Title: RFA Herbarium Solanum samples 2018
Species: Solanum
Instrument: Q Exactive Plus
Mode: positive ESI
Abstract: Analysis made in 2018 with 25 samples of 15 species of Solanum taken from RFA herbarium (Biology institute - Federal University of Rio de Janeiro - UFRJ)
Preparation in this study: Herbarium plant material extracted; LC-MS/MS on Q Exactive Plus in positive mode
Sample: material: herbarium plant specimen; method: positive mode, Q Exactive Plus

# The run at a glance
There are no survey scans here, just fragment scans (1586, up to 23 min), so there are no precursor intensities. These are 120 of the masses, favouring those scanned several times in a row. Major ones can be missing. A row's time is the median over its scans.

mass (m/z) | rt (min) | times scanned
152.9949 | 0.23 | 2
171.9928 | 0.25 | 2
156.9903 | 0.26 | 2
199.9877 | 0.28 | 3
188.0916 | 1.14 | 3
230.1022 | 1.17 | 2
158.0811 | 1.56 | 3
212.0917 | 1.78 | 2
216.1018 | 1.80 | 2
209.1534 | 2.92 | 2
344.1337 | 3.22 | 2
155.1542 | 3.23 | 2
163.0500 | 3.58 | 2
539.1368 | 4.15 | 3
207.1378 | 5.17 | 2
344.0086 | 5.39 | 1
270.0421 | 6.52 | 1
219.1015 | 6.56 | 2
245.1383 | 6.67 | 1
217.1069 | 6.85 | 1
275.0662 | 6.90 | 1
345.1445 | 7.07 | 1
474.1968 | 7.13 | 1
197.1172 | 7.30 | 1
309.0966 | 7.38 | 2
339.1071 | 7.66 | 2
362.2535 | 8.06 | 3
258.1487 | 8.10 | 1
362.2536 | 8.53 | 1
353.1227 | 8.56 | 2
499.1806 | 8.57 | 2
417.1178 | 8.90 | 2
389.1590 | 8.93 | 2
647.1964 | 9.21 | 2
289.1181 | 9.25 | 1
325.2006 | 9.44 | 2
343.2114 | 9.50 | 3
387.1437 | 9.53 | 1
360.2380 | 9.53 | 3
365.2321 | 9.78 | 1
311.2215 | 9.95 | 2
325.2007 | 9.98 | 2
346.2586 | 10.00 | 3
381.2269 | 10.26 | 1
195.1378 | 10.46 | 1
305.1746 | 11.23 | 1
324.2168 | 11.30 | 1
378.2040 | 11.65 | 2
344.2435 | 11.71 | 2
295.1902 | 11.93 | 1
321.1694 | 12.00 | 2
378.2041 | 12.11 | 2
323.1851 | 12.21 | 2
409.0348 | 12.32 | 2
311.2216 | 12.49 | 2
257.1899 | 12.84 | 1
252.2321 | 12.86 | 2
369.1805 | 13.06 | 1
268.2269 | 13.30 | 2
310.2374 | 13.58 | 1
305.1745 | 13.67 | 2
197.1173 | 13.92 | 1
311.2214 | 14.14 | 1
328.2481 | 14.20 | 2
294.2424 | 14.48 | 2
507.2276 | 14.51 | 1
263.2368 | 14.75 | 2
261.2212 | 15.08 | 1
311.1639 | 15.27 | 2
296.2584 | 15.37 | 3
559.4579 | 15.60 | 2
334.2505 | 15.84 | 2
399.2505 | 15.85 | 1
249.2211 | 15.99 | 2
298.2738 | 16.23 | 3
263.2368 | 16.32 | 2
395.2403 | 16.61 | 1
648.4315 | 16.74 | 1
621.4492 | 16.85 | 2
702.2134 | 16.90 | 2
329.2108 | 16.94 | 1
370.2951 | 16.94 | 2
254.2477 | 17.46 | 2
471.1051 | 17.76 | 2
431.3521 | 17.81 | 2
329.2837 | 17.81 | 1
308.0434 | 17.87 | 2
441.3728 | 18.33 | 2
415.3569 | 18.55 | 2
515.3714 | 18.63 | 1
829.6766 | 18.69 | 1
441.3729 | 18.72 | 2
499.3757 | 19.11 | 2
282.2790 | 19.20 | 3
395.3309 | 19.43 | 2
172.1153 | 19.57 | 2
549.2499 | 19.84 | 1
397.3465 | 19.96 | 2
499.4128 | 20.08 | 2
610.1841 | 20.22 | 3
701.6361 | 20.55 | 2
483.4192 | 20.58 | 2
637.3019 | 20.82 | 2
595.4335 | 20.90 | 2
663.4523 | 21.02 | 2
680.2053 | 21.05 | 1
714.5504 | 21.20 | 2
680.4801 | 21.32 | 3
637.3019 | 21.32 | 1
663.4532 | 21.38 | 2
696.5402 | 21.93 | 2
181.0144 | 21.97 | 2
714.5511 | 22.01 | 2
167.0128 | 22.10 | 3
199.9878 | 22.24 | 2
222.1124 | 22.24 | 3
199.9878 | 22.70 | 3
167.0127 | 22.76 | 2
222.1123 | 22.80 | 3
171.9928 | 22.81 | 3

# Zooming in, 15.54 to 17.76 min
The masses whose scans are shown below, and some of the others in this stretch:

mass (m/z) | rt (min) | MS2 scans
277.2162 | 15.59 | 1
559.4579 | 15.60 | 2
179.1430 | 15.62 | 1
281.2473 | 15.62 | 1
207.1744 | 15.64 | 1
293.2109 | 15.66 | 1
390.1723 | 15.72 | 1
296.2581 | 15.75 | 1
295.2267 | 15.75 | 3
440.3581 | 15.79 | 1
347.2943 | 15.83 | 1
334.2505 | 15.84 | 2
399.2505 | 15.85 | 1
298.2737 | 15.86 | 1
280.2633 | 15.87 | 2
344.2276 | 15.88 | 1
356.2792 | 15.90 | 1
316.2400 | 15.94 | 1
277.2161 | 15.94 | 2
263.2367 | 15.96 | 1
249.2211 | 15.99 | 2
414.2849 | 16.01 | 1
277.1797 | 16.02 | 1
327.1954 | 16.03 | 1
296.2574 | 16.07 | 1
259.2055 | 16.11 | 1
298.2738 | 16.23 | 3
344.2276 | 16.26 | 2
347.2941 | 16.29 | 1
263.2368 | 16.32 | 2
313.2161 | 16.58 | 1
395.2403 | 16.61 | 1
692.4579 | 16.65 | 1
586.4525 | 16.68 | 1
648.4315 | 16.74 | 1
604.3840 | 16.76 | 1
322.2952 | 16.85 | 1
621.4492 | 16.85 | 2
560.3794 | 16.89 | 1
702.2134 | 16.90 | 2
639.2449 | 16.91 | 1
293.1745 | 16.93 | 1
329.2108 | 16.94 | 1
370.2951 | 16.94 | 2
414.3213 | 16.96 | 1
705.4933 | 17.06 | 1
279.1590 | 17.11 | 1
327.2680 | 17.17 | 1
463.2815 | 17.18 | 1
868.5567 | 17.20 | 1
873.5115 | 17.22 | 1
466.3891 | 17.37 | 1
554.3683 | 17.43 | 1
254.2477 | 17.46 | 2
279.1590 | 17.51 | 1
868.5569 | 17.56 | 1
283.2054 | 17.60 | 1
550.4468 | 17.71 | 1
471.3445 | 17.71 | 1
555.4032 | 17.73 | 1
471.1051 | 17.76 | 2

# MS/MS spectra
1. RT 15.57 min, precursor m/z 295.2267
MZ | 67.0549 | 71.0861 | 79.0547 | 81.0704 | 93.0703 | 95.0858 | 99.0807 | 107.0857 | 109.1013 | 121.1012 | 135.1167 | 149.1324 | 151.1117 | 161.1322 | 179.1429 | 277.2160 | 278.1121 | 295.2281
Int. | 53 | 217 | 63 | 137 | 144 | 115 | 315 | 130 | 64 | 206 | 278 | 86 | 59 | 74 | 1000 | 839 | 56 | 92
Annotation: C18H31O3+; most likely C18H30O3 as [M+H]+. No structure assigned.
Annotated peaks:
67.0549 = C5H7+
71.0861 = C5H11+
79.0547 = C6H7+
81.0704 = C6H9+
93.0703 = C7H9+
95.0858 = C7H11+
99.0807 = C6H11O+
107.0857 = C8H11+
109.1013 = C8H13+
121.1012 = C9H13+
135.1167 = C10H15+
149.1324 = C11H17+
151.1117 = C10H15O+
161.1322 = C12H17+
179.1429 = C12H19O+
277.2160 = C18H29O2+ loss of H2O
295.2281 = C18H31O3+ precursor

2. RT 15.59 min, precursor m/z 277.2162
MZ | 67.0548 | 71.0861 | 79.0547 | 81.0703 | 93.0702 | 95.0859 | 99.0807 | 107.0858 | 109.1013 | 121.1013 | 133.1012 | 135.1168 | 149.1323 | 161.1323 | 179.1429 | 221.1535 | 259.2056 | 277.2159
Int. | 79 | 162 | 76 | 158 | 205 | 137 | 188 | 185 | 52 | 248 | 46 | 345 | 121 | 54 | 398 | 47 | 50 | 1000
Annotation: Ion formula C18H29O2+; adduct and structure open.
Annotated peaks:
67.0548 = C5H7+
71.0861 = C5H11+
79.0547 = C6H7+
81.0703 = C6H9+
93.0702 = C7H9+
95.0859 = C7H11+
99.0807 = C6H11O+
107.0858 = C8H11+
109.1013 = C8H13+
121.1013 = C9H13+
133.1012 = C10H13+
135.1168 = C10H15+
149.1323 = C11H17+
161.1323 = C12H17+
179.1429 = C12H19O+ loss of C6H10O
221.1535 = C14H21O2+ loss of C4H8
259.2056 = C18H27O+ loss of H2O
277.2159 = C18H29O2+ precursor

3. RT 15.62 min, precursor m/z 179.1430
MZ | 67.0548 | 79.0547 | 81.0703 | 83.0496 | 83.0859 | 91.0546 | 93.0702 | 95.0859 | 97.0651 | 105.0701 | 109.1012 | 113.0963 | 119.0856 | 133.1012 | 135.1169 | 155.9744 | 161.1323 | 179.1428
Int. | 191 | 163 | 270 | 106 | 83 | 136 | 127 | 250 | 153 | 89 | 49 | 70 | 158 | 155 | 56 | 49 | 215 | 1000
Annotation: Level 3: related to the [M+H-2H2O]+ ion of 12-Hydroxy lauric acid, O=C(O)CCCCCCCCCCCO, with -H2 (-2.0157 Da). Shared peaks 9, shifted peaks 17. Ion formula C12H19O+. The formula is firmer than the structure.
Annotated peaks:
67.0548 = C5H7+
79.0547 = C6H7+
81.0703 = C6H9+ loss of C6H10O
83.0496 = C5H7O+ loss of C7H12
83.0859 = C6H11+ loss of C6H8O
91.0546 = C7H7+ loss of C5H12O
93.0702 = C7H9+ loss of C5H10O
95.0859 = C7H11+ loss of C5H8O
97.0651 = C6H9O+ loss of C6H10
105.0701 = C8H9+ loss of C4H10O
109.1012 = C8H13+ loss of C4H6O
113.0963 = C7H13O+ loss of C5H6
119.0856 = C9H11+ loss of C3H8O
133.1012 = C10H13+ loss of C2H6O
135.1169 = C10H15+ loss of C2H4O
161.1323 = C12H17+ loss of H2O
179.1428 = C12H19O+ precursor

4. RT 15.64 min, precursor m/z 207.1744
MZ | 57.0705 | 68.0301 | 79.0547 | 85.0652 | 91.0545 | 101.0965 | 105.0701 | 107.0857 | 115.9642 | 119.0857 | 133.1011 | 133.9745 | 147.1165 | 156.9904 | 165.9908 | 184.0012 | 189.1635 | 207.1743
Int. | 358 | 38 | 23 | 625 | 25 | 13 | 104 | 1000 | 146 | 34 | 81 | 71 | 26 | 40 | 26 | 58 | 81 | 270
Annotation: Ion formula C14H23O+; adduct and structure open.
Annotated peaks:
57.0705 = C4H9+
85.0652 = C5H9O+
105.0701 = C8H9+
107.0857 = C8H11+
133.1011 = C10H13+ loss of C4H10O
189.1635 = C14H21+ loss of H2O
207.1743 = C14H23O+ precursor

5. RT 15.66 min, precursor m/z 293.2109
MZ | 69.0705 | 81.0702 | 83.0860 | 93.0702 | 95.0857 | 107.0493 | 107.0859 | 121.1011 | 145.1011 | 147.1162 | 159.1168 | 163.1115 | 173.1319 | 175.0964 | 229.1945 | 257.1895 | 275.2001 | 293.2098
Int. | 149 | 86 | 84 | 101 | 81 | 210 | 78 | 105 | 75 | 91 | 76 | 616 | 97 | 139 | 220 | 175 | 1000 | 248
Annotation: Ion formula C18H29O3+; adduct and structure open.
Annotated peaks:
69.0705 = C5H9+
81.0702 = C6H9+
83.0860 = C6H11+
93.0702 = C7H9+
95.0857 = C7H11+
107.0493 = C7H7O+
107.0859 = C8H11+
121.1011 = C9H13+
145.1011 = C11H13+
147.1162 = C11H15+
159.1168 = C12H15+
163.1115 = C11H15O+
173.1319 = C13H17+
229.1945 = C17H25+ loss of CH2O2 + H2O
257.1895 = C18H25O+ loss of 2 H2O
275.2001 = C18H27O2+ loss of H2O
293.2098 = C18H29O3+ precursor

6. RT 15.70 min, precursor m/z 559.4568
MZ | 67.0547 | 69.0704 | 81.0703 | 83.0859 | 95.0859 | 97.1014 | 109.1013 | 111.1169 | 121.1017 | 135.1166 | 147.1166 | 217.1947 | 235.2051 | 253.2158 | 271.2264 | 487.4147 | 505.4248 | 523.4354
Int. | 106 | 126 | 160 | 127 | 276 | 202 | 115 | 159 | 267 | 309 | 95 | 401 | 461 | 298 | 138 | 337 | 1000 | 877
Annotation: C32H63O7+; most likely C32H62O7 as [M+H]+. No structure assigned.
Structure candidates for C32H62O7 [M+H]+, most likely first:
O=C(O)CCCCCCCCC(O)CCCCCCOC(=O)CCCCCCCCC(O)CCCCCCO: 10%
O=C(O)CCCCCCCCC(CCCCCCO)OC(=O)CCCCCCCCC(O)CCCCCCO: 6%
not listed: 84%
Annotated peaks:
67.0547 = C5H7+
69.0704 = C5H9+
81.0703 = C6H9+
83.0859 = C6H11+
95.0859 = C7H11+
97.1014 = C7H13+
109.1013 = C8H13+
111.1169 = C8H15+
121.1017 = C9H13+
135.1166 = C10H15+
147.1166 = C11H15+
217.1947 = C16H25+
235.2051 = C16H27O+
253.2158 = C16H29O2+
271.2264 = C16H31O3+
487.4147 = C32H55O3+
505.4248 = C32H57O4+ loss of 3 H2O
523.4354 = C32H59O5+ loss of 2 H2O

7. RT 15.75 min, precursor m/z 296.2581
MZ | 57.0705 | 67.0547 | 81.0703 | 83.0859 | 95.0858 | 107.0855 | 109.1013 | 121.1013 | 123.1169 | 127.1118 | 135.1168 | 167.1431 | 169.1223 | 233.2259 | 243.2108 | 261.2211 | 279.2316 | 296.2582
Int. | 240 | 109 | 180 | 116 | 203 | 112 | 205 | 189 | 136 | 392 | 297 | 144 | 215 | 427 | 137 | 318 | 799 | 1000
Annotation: Ion formula C18H34NO2+; adduct and structure open.
Annotated peaks:
57.0705 = C4H9+
67.0547 = C5H7+
81.0703 = C6H9+
83.0859 = C6H11+
95.0858 = C7H11+
107.0855 = C8H11+
109.1013 = C8H13+
121.1013 = C9H13+
123.1169 = C9H15+
127.1118 = C8H15O+
135.1168 = C10H15+
167.1431 = C11H19O+
169.1223 = C10H17O2+
233.2259 = C17H29+ loss of CH5NO2
243.2108 = C18H27+ loss of 2 H2O + NH3
261.2211 = C18H29O+ loss of H2O + NH3
279.2316 = C18H31O2+ loss of NH3
296.2582 = C18H34NO2+ precursor

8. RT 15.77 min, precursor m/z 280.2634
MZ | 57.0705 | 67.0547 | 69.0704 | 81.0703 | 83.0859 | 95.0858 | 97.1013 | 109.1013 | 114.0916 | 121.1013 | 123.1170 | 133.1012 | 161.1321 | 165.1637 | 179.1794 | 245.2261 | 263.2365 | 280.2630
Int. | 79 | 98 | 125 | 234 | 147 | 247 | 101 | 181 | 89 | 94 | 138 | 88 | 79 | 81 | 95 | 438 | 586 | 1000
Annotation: Ion formula C18H34NO+; adduct and structure open.
Annotated peaks:
57.0705 = C4H9+
67.0547 = C5H7+
69.0704 = C5H9+
81.0703 = C6H9+
83.0859 = C6H11+
95.0858 = C7H11+
97.1013 = C7H13+
109.1013 = C8H13+
114.0916 = C6H12NO+
121.1013 = C9H13+
123.1170 = C9H15+
133.1012 = C10H13+
165.1637 = C12H21+
179.1794 = C13H23+
245.2261 = C18H29+ loss of H2O + NH3
263.2365 = C18H31O+ loss of NH3
280.2630 = C18H34NO+ precursor

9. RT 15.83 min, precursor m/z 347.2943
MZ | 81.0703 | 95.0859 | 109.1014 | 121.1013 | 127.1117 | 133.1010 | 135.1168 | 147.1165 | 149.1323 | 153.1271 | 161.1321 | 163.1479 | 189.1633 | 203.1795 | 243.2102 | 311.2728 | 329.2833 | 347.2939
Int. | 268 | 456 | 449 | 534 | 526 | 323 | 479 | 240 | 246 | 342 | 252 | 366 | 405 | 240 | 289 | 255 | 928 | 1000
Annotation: Ion formula C23H39O2+; adduct and structure open.
Annotated peaks:
81.0703 = C6H9+
95.0859 = C7H11+
109.1014 = C8H13+
121.1013 = C9H13+
127.1117 = C8H15O+
133.1010 = C10H13+
135.1168 = C10H15+
147.1165 = C11H15+
149.1323 = C11H17+
153.1271 = C10H17O+
161.1321 = C12H17+
163.1479 = C12H19+
189.1633 = C14H21+
203.1795 = C15H23+
243.2102 = C18H27+
311.2728 = C23H35+ loss of 2 H2O
329.2833 = C23H37O+ loss of H2O
347.2939 = C23H39O2+ precursor

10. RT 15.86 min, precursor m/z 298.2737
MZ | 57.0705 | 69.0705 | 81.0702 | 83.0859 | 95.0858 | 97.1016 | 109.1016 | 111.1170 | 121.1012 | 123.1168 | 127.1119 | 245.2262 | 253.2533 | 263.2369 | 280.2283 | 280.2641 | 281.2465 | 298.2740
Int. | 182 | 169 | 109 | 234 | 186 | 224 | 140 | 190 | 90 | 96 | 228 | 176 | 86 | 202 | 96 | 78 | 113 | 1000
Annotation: Ion formula C18H36NO2+; adduct and structure open.
Annotated peaks:
57.0705 = C4H9+
69.0705 = C5H9+
81.0702 = C6H9+
83.0859 = C6H11+
95.0858 = C7H11+
97.1016 = C7H13+
109.1016 = C8H13+
111.1170 = C8H15+
121.1012 = C9H13+
123.1168 = C9H15+
127.1119 = C8H15O+
245.2262 = C18H29+ loss of 2 H2O + NH3
253.2533 = C17H33O+ loss of CH3NO
263.2369 = C18H31O+ loss of H2O + NH3
280.2641 = C18H34NO+ loss of H2O
298.2740 = C18H36NO2+ precursor

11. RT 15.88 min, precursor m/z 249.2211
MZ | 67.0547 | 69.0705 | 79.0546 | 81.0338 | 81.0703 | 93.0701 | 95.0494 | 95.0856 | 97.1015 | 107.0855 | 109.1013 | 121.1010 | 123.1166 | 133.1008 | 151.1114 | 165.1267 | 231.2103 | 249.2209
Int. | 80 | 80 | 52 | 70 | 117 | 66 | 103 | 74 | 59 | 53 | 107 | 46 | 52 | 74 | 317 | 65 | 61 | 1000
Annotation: Ion formula C17H29O+; adduct and structure open.
Annotated peaks:
67.0547 = C5H7+
69.0705 = C5H9+
79.0546 = C6H7+
81.0338 = C5H5O+
81.0703 = C6H9+
93.0701 = C7H9+
95.0494 = C6H7O+
95.0856 = C7H11+
97.1015 = C7H13+
107.0855 = C8H11+
109.1013 = C8H13+
121.1010 = C9H13+
123.1166 = C9H15+
133.1008 = C10H13+
151.1114 = C10H15O+ loss of C7H14
165.1267 = C11H17O+ loss of C6H12
231.2103 = C17H27+ loss of H2O
249.2209 = C17H29O+ precursor

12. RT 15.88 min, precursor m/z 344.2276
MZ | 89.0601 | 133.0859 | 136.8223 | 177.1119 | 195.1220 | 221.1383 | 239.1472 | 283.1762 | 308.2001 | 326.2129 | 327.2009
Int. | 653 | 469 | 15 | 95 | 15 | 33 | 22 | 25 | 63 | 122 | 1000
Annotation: [M+NH4]+ of C14H30O8: heptaethylene glycol, OCCOCCOCCOCCOCCOCCOCCO. Likely class: Organooxygen compounds.
Structure candidates for C14H30O8 [M+NH4]+, most likely first:
heptaethylene glycol, OCCOCCOCCOCCOCCOCCOCCO: 94%
not listed: 6%
Annotated peaks:
89.0601 = C4H9O2+
133.0859 = C6H13O3+
177.1119 = C8H17O4+
327.2009 = C14H31O8+ loss of NH3

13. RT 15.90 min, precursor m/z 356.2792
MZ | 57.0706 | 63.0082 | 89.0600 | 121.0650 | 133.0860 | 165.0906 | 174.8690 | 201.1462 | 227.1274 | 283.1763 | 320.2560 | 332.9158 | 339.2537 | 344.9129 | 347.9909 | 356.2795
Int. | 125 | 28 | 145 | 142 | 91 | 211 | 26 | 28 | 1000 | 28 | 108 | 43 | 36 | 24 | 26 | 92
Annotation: Likely CC(C)(C)CC(C)(C)c1ccc(OCCOCCOCCO)cc1 (C20H34O4, [M+NH4]+).
Structure candidates for C20H34O4 [M+NH4]+, most likely first:
CC(C)(C)CC(C)(C)c1ccc(OCCOCCOCCO)cc1: 71%
not listed: 29%
Annotated peaks:
57.0706 = C4H9+
121.0650 = C8H9O+
165.0906 = C10H13O2+
227.1274 = C12H19O4+
356.2795 = C20H38NO4+ precursor

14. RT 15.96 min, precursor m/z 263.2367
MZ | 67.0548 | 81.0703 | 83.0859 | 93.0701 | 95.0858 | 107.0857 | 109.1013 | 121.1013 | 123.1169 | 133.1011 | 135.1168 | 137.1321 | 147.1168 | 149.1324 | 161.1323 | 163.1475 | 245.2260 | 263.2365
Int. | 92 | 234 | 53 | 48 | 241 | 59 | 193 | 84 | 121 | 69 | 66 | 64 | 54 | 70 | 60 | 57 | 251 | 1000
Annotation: Ion formula C18H31O+; adduct and structure open.
Annotated peaks:
67.0548 = C5H7+
81.0703 = C6H9+
83.0859 = C6H11+
93.0701 = C7H9+
95.0858 = C7H11+
107.0857 = C8H11+
109.1013 = C8H13+
121.1013 = C9H13+
123.1169 = C9H15+
133.1011 = C10H13+
135.1168 = C10H15+
137.1321 = C10H17+
147.1168 = C11H15+
149.1324 = C11H17+
161.1323 = C12H17+
163.1475 = C12H19+
245.2260 = C18H29+ loss of H2O
263.2365 = C18H31O+ precursor

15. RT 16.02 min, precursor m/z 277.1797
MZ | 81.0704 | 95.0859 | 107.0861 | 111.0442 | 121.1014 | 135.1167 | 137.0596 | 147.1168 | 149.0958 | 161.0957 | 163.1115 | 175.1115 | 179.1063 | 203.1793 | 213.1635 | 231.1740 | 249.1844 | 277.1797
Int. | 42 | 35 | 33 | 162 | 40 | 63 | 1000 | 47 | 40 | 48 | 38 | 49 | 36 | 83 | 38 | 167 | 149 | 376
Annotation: Ion formula C17H25O3+; adduct and structure open.
Annotated peaks:
81.0704 = C6H9+
111.0442 = C6H7O2+
121.1014 = C9H13+
135.1167 = C10H15+
137.0596 = C8H9O2+
147.1168 = C11H15+
149.0958 = C10H13O+
161.0957 = C11H13O+
175.1115 = C12H15O+
203.1793 = C15H23+ loss of C2H2O3
231.1740 = C16H23O+ loss of CH2O2
249.1844 = C16H25O2+ loss of CO
277.1797 = C17H25O3+ precursor

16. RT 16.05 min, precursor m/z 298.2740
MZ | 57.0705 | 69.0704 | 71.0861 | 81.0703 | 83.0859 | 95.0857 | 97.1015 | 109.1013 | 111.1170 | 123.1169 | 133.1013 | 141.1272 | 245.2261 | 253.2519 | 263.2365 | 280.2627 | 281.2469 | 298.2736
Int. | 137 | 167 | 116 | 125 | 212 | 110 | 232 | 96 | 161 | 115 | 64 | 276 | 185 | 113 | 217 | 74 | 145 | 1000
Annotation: Ion formula C18H36NO2+; adduct and structure open.
Annotated peaks:
57.0705 = C4H9+
69.0704 = C5H9+
71.0861 = C5H11+
81.0703 = C6H9+
83.0859 = C6H11+
95.0857 = C7H11+
97.1015 = C7H13+
109.1013 = C8H13+
111.1170 = C8H15+
123.1169 = C9H15+
133.1013 = C10H13+
141.1272 = C9H17O+
245.2261 = C18H29+ loss of 2 H2O + NH3
253.2519 = C17H33O+ loss of CH3NO
263.2365 = C18H31O+ loss of H2O + NH3
280.2627 = C18H34NO+ loss of H2O
281.2469 = C18H33O2+ loss of NH3
298.2736 = C18H36NO2+ precursor

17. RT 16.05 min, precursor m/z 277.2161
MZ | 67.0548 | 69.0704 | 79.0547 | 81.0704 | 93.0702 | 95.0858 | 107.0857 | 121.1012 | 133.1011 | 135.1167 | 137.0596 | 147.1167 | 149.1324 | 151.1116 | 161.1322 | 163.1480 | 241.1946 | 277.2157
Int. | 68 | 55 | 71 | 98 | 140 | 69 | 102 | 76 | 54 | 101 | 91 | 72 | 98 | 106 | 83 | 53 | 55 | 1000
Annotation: Ion formula C18H29O2+; adduct and structure open.
Annotated peaks:
67.0548 = C5H7+
69.0704 = C5H9+
79.0547 = C6H7+
81.0704 = C6H9+
93.0702 = C7H9+
95.0858 = C7H11+
107.0857 = C8H11+
121.1012 = C9H13+
133.1011 = C10H13+
135.1167 = C10H15+
137.0596 = C8H9O2+
147.1167 = C11H15+
149.1324 = C11H17+
151.1116 = C10H15O+
161.1322 = C12H17+
163.1480 = C12H19+
241.1946 = C18H25+ loss of 2 H2O
277.2157 = C18H29O2+ precursor

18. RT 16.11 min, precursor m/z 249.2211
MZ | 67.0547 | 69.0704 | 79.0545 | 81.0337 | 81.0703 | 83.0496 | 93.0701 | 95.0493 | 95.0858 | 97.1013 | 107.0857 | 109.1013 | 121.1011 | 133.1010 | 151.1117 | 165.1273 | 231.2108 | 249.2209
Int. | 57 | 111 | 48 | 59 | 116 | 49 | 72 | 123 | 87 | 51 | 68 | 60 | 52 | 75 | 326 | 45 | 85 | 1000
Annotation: Ion formula C17H29O+; adduct and structure open.
Annotated peaks:
67.0547 = C5H7+
69.0704 = C5H9+
79.0545 = C6H7+
81.0337 = C5H5O+
81.0703 = C6H9+
83.0496 = C5H7O+
93.0701 = C7H9+
95.0493 = C6H7O+
95.0858 = C7H11+
97.1013 = C7H13+
107.0857 = C8H11+
109.1013 = C8H13+
121.1011 = C9H13+
133.1010 = C10H13+
151.1117 = C10H15O+ loss of C7H14
165.1273 = C11H17O+ loss of C6H12
231.2108 = C17H27+ loss of H2O
249.2209 = C17H29O+ precursor

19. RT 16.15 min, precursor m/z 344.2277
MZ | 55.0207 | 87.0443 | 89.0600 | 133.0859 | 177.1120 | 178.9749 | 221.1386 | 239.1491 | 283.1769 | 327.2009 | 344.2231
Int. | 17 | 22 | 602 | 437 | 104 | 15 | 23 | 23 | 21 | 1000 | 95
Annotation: [M+NH4]+ of C14H30O8: heptaethylene glycol, OCCOCCOCCOCCOCCOCCOCCO.
Structure candidates for C14H30O8 [M+NH4]+, most likely first:
heptaethylene glycol, OCCOCCOCCOCCOCCOCCOCCO: 95%
not listed: 5%
Annotated peaks:
89.0600 = C4H9O2+
133.0859 = C6H13O3+
177.1120 = C8H17O4+
327.2009 = C14H31O8+ loss of NH3

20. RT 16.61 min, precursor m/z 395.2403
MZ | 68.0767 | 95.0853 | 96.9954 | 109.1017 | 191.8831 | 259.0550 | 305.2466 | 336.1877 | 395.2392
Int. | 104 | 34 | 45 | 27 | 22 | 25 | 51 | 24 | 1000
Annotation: Tentative composition C20H36NaO6+.

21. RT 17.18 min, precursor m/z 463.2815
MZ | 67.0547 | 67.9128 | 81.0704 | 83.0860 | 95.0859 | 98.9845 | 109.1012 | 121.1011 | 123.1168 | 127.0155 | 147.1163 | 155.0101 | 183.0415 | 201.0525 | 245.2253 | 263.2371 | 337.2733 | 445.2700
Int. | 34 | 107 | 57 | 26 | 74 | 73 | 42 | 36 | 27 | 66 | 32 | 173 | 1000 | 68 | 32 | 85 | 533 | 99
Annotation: [M+H]+ of C23H43O7P; a weak lead is CCCCCC=CCC=CCCCCCCCC(=O)OCC(O)COP(=O)(O)OCC or something close to it.
Structure candidates for C23H43O7P [M+H]+, most likely first:
CCCCCC=CCC=CCCCCCCCC(=O)OCC(O)COP(=O)(O)OCC: 41%
CCCCCC=CCC=CCCCCCCCC(=O)OC(CO)COP(=O)(O)OCC (in silico): 5%
not listed: 54%
Annotated peaks:
81.0704 = C6H9+
95.0859 = C7H11+
98.9845 = H4O4P+
109.1012 = C8H13+
127.0155 = C2H8O4P+
155.0101 = C3H8O5P+
183.0415 = C5H12O5P+
201.0525 = C5H14O6P+
263.2371 = C18H31O+
337.2733 = C21H37O3+
445.2700 = C23H42O6P+ loss of H2O

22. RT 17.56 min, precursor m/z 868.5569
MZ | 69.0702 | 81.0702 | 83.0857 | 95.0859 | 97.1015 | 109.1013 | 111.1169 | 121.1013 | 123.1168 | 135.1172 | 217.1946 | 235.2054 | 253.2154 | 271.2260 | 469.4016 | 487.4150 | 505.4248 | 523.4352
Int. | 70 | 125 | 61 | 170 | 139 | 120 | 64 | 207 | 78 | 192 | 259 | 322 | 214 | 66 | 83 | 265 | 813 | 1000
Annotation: C50H78NO11+; most likely C50H74O11 as [M+NH4]+. No structure assigned. A better scan would help confirm this.
Annotated peaks:
69.0702 = C5H9+
81.0702 = C6H9+
83.0857 = C6H11+
95.0859 = C7H11+
97.1015 = C7H13+
109.1013 = C8H13+
111.1169 = C8H15+
121.1013 = C9H13+
123.1168 = C9H15+
135.1172 = C10H15+
217.1946 = C16H25+
235.2054 = C16H27O+
253.2154 = C16H29O2+
271.2260 = C16H31O3+
487.4150 = C32H55O3+
505.4248 = C32H57O4+
523.4352 = C32H59O5+

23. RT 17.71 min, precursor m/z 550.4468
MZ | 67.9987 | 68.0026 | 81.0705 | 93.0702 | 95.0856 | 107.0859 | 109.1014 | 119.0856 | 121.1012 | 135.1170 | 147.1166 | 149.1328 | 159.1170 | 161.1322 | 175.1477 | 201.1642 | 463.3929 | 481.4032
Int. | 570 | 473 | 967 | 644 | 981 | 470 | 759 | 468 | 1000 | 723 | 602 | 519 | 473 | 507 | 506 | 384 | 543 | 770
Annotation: Tentative composition C33H60NO5+.
Annotated peaks:
81.0705 = C6H9+
93.0702 = C7H9+
95.0856 = C7H11+
107.0859 = C8H11+
109.1014 = C8H13+
119.0856 = C9H11+
121.1012 = C9H13+
135.1170 = C10H15+
147.1166 = C11H15+
149.1328 = C11H17+
159.1170 = C12H15+
161.1322 = C12H17+
175.1477 = C13H19+
201.1642 = C15H21+

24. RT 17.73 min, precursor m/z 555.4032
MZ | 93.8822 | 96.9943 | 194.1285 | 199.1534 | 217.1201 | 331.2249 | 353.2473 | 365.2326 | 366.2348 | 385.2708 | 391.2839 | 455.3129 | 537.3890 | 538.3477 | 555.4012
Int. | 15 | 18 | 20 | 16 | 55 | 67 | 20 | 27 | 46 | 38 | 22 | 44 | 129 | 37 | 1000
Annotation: Tentative composition C33H56NaO5+. This ion alone may not settle the call.

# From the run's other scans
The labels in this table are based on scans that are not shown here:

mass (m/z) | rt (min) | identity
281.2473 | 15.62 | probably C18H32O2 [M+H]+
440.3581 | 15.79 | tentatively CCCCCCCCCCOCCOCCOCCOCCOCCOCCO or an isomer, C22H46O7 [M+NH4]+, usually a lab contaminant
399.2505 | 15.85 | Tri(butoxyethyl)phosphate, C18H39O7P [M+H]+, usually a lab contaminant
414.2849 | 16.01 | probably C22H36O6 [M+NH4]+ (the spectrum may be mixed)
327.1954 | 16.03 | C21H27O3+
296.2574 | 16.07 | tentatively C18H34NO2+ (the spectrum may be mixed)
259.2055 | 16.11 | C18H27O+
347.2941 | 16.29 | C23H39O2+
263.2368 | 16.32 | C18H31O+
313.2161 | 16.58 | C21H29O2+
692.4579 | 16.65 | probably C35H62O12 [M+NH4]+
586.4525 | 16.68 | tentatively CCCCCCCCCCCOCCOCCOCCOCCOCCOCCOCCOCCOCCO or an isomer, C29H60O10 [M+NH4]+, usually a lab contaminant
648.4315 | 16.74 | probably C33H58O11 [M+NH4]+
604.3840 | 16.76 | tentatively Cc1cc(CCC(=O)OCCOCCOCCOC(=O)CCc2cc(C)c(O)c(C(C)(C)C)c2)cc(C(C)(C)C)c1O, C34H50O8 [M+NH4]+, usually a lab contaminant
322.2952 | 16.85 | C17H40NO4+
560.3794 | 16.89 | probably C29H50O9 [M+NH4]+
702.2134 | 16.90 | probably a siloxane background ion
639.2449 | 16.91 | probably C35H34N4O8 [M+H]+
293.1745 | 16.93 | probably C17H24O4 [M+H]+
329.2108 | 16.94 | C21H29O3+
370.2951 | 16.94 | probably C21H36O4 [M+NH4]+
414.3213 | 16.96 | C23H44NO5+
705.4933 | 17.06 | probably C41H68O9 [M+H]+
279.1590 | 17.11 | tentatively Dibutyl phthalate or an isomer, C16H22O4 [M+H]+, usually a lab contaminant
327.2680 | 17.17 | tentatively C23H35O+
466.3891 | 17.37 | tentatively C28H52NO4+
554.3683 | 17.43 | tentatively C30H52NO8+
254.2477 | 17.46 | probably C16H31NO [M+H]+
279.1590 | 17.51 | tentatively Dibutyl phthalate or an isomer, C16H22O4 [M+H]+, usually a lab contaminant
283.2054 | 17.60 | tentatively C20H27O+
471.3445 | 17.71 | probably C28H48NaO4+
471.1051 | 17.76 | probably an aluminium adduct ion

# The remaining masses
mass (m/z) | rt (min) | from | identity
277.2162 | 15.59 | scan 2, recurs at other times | C18H29O2+ (perhaps background, or a peak's tail)
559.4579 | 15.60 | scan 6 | probably C32H62O7 [M+H]+
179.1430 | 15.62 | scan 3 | C12H19O+
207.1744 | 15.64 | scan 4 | C14H23O+
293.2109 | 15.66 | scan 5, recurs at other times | C18H29O3+ (perhaps background, or a peak's tail)
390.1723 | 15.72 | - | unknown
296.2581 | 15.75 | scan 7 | C18H34NO2+
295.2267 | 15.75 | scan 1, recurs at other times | probably C18H30O3 [M+H]+ (perhaps background, or a peak's tail)
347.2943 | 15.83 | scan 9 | C23H39O2+
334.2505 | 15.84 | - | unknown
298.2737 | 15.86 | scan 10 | C18H36NO2+
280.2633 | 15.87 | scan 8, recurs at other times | C18H34NO+ (perhaps background, or a peak's tail)
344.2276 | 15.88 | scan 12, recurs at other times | heptaethylene glycol, C14H30O8 [M+NH4]+, usually a lab contaminant (perhaps background, or a peak's tail)
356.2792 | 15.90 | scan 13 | likely CC(C)(C)CC(C)(C)c1ccc(OCCOCCOCCO)cc1, C20H34O4 [M+NH4]+, usually a lab contaminant
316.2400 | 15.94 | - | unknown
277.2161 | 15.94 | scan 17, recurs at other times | C18H29O2+ (perhaps background, or a peak's tail)
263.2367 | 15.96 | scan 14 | C18H31O+
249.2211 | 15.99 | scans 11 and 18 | C17H29O+
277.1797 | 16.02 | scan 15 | C17H25O3+
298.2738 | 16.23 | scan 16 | C18H36NO2+
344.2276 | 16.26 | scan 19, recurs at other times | heptaethylene glycol, C14H30O8 [M+NH4]+, usually a lab contaminant (perhaps background, or a peak's tail)
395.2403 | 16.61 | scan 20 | tentatively C20H36NaO6+
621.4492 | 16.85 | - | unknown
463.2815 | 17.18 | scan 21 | tentatively CCCCCC=CCC=CCCCCCCCC(=O)OCC(O)COP(=O)(O)OCC or an isomer, C23H43O7P [M+H]+
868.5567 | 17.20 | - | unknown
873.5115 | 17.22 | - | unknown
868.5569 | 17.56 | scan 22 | probably C50H74O11 [M+NH4]+
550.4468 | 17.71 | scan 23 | tentatively C33H60NO5+
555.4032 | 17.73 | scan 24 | tentatively C33H56NaO5+